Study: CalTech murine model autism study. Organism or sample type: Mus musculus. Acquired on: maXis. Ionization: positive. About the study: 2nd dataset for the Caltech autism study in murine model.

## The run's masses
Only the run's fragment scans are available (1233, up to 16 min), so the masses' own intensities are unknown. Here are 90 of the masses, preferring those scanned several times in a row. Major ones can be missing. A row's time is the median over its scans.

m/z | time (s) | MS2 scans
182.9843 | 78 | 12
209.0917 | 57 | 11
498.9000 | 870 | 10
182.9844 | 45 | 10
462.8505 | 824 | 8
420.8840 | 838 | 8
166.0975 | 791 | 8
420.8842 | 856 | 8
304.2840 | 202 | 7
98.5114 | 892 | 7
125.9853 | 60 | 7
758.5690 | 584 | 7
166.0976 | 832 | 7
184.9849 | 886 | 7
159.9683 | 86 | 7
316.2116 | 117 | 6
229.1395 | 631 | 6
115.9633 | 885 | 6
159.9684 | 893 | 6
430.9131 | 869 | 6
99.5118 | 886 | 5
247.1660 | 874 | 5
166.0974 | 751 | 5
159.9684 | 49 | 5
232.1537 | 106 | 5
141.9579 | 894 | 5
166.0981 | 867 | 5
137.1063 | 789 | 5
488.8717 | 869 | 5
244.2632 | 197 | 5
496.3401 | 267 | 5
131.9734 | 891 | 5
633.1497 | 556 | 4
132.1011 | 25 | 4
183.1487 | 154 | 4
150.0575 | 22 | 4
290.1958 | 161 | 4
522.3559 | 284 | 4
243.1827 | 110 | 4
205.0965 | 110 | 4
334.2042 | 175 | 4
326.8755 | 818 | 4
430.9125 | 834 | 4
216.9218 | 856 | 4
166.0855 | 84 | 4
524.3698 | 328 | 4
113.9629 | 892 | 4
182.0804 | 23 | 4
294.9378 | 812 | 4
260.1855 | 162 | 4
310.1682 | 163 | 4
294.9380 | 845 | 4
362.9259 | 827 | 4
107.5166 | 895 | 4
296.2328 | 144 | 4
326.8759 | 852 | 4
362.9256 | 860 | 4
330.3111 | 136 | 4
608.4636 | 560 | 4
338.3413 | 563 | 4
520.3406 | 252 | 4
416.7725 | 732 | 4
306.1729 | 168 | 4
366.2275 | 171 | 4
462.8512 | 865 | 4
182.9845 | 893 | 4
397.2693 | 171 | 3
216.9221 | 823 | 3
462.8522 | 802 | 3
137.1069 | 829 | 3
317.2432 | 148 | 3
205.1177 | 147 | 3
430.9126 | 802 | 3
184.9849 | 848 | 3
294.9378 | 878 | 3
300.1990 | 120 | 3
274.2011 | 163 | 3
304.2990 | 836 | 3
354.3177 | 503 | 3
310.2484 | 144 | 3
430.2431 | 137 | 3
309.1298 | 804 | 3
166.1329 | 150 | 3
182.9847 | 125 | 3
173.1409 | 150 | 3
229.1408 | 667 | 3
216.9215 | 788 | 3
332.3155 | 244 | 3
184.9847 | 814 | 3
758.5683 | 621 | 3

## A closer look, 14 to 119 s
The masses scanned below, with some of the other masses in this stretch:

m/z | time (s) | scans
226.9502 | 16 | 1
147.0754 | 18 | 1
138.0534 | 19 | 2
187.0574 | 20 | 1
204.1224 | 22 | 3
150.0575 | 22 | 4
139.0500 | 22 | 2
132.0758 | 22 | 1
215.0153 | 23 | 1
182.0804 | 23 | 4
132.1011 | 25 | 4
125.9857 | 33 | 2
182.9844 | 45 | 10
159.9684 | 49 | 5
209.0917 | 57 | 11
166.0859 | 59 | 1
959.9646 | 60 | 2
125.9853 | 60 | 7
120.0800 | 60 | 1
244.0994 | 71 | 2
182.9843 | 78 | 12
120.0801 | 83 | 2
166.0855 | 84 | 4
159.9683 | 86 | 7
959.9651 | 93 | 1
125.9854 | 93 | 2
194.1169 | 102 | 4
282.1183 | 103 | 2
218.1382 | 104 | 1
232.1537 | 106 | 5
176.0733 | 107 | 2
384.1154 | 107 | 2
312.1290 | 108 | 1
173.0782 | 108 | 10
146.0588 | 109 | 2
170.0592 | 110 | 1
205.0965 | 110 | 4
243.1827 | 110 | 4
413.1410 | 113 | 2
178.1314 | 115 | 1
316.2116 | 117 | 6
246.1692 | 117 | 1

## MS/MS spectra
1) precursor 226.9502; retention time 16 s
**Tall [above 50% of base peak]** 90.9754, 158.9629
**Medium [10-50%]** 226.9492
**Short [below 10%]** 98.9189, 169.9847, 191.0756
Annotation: Likely salt cluster ion. This scan alone may not settle the call. Confidence 0.95.

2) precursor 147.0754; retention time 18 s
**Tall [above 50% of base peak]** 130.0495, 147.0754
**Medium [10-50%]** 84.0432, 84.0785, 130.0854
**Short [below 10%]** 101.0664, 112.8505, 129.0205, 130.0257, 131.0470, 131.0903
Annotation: [M+H]+ of C5H10N2O3, probably Glutamine, NC(=O)CCC(N)C(=O)O. This scan alone may not settle the call. Confidence 0.72.
Chance of each structure for C5H10N2O3 [M+H]+:
Glutamine, NC(=O)CCC(N)C(=O)O: 0.72
other: 0.28

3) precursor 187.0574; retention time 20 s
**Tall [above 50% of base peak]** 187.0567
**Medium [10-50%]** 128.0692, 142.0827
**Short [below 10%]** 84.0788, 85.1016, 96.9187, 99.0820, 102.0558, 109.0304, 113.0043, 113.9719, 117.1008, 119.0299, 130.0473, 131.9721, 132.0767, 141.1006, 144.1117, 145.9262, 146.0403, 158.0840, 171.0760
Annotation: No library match. No confident formula.

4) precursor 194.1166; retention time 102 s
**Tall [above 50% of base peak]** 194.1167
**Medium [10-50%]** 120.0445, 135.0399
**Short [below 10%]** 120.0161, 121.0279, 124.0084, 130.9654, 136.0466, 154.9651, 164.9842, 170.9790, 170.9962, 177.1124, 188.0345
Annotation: Ion C11H16NO2+, likely [M+H]+ of C11H15NO2; structure open.

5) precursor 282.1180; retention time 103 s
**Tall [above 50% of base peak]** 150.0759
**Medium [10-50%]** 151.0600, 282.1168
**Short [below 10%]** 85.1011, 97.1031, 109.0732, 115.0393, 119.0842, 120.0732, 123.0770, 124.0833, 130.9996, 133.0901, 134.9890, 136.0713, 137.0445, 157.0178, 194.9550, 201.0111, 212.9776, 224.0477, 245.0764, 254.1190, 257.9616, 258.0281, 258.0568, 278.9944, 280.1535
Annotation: Assigned ions: 151.0600 C6H7N4O+, 137.0445 C5H5N4O+, 136.0713 C3H10N3O3+, 115.0393 C5H7O3+, 85.1011 C6H13+. Tentative composition C11H16N5O4+. Confidence 0.83. Likely class: Purine nucleosides.

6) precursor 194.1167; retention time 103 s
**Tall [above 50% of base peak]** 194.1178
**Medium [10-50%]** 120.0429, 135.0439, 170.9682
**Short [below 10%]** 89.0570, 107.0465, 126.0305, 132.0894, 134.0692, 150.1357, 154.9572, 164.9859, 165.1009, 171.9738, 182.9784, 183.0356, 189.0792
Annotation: Fragments: 135.0439 C8H7O2+, 120.0429 C7H6NO+. Ion C11H16NO2+, likely [M+H]+ of C11H15NO2; structure open.

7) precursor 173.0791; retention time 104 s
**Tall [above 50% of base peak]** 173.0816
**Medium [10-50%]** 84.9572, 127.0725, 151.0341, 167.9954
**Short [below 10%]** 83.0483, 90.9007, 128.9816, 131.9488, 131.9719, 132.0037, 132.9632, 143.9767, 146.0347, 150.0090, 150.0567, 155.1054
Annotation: Tentative composition C8H13O4+. This scan alone may not settle the call.

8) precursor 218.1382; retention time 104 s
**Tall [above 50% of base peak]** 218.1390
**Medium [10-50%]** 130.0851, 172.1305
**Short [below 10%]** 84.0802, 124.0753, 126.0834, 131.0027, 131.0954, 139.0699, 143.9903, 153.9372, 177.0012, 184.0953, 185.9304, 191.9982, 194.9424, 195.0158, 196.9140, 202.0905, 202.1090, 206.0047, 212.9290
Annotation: Assigned ions: 184.0953 C9H14NO3+, 130.0851 C6H12NO2+, 124.0753 C7H10NO+, 84.0802 C5H10N+. Composition C10H20NO4+; not identified further.

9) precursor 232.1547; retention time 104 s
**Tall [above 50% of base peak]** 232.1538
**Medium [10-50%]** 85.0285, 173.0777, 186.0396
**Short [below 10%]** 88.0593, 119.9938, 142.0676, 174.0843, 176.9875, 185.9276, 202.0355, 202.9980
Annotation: Composition C11H22NO4+; not identified further.

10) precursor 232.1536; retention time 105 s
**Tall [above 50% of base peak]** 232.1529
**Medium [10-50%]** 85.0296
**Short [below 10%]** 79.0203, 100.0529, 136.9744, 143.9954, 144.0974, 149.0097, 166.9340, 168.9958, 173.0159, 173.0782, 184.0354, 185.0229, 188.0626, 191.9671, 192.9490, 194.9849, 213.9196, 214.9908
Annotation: Tentative composition C11H22NO4+.

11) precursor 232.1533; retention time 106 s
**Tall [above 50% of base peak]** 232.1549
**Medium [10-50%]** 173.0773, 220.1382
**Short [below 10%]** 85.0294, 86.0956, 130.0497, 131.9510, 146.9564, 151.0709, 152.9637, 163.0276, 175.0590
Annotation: Composition C11H22NO4+; not identified further. This scan alone may not settle the call.

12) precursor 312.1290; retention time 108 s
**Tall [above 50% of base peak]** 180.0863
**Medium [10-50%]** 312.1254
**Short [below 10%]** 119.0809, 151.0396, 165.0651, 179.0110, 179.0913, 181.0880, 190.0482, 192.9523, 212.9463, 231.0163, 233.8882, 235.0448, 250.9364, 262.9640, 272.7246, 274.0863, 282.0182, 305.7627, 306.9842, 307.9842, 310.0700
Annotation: Ion C12H18N5O5+, likely [M+H]+ of C12H17N5O5; structure open. Confidence 0.89. Likely class: Purine nucleosides.

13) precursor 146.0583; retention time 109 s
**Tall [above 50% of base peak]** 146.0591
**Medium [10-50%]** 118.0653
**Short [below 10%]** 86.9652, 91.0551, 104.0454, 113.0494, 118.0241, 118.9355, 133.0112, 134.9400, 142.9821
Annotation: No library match. No confident formula. Fragments with one fitting formula: 118.0653 C8H8N+, 91.0551 C7H7+. Often a marker: 91.0551 (benzyl or tropylium); isomers are possible.

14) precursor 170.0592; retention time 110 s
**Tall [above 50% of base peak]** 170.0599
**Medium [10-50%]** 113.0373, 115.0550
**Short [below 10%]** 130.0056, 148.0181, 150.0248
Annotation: Assigned ions: 115.0550 C9H7+, 113.0373 C9H5+. Tentative composition C11H8NO+. Confidence 0.83.

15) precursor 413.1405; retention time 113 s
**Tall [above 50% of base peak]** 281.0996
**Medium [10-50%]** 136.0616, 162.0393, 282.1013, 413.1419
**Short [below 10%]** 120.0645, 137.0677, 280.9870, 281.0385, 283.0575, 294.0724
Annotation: Peaks explained: 162.0393 C5H8NO5+, 136.0616 C5H6N5+. Formula C15H20N6O8, ion [M+H]+. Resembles N6-Threonylcarbamoyladenosine (CC(O)C(NC(=O)Nc1ncnc2c1ncn2C1OC(CO)C(O)C1O)C(=O)O) but not peak for peak; possibly an isomer.

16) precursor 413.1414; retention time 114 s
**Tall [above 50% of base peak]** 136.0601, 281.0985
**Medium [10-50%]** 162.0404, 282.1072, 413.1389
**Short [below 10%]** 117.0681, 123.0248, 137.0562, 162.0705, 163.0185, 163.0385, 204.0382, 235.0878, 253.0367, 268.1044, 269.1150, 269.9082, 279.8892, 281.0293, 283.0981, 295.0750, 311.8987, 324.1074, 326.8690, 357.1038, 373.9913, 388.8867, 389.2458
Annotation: [M+H]+ of C15H20N6O8; probably N6-Threonylcarbamoyladenosine, CC(O)C(NC(=O)Nc1ncnc2c1ncn2C1OC(CO)C(O)C1O)C(=O)O or a near isomer. Confidence 0.86. Likely class: Purine nucleosides.
Chance of each structure for C15H20N6O8 [M+H]+:
N6-Threonylcarbamoyladenosine, CC(O)C(NC(=O)Nc1ncnc2c1ncn2C1OC(CO)C(O)C1O)C(=O)O: 0.35
other: 0.65

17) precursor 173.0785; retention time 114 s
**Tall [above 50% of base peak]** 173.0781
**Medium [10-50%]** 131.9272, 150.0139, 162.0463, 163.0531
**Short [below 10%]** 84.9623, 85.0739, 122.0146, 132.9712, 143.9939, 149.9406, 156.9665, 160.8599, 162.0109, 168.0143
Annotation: Tentative composition C6H14NaO4+. The call may need more than this one scan.

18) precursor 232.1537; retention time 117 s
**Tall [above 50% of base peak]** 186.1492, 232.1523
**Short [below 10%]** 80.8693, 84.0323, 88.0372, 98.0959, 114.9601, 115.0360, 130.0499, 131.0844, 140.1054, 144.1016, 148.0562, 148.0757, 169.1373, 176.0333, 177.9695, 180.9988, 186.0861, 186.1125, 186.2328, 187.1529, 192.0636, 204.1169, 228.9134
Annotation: Peaks explained: 186.1492 C10H20NO2+, 144.1016 C7H14NO2+, 140.1054 C8H14NO+, 130.0499 C5H8NO3+. Composition C11H22NO4+; not identified further. Confidence 0.99. Likely class: Carboxylic acids and derivatives.

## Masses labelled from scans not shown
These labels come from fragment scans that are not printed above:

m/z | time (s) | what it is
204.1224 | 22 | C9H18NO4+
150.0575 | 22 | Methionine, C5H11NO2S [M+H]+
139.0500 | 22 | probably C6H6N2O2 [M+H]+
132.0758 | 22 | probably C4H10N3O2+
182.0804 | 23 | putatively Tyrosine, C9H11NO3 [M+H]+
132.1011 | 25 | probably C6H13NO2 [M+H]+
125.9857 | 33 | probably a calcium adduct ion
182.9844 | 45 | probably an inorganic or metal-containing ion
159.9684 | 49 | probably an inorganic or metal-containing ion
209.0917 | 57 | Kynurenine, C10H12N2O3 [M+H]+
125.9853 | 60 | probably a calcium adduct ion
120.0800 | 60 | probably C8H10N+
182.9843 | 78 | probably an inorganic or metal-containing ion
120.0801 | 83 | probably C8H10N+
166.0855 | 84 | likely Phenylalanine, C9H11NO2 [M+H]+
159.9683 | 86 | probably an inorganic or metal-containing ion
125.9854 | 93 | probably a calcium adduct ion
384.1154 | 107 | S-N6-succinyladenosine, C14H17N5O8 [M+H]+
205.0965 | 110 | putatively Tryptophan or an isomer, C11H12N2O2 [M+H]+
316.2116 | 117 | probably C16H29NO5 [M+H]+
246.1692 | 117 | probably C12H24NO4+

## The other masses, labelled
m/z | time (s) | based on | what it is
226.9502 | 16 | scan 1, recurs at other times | probably a salt cluster ion (perhaps background, or a peak's tail)
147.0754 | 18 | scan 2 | likely Glutamine, C5H10N2O3 [M+H]+
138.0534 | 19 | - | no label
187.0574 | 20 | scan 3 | no label
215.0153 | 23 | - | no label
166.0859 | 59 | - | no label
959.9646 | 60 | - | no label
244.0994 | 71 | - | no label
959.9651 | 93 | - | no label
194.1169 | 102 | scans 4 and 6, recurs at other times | probably C11H15NO2 [M+H]+ (perhaps background, or a peak's tail)
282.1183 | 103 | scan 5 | tentatively C11H16N5O4+
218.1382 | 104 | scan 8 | probably C10H20NO4+
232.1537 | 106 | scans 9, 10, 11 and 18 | probably C11H22NO4+
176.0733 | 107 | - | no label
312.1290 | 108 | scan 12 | probably C12H17N5O5 [M+H]+
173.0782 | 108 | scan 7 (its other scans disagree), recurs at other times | tentatively C8H13O4+ (perhaps background, or a peak's tail)
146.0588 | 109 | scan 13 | no label
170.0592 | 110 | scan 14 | tentatively C11H8NO+
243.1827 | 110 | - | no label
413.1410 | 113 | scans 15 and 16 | likely N6-Threonylcarbamoyladenosine or an isomer, C15H20N6O8 [M+H]+
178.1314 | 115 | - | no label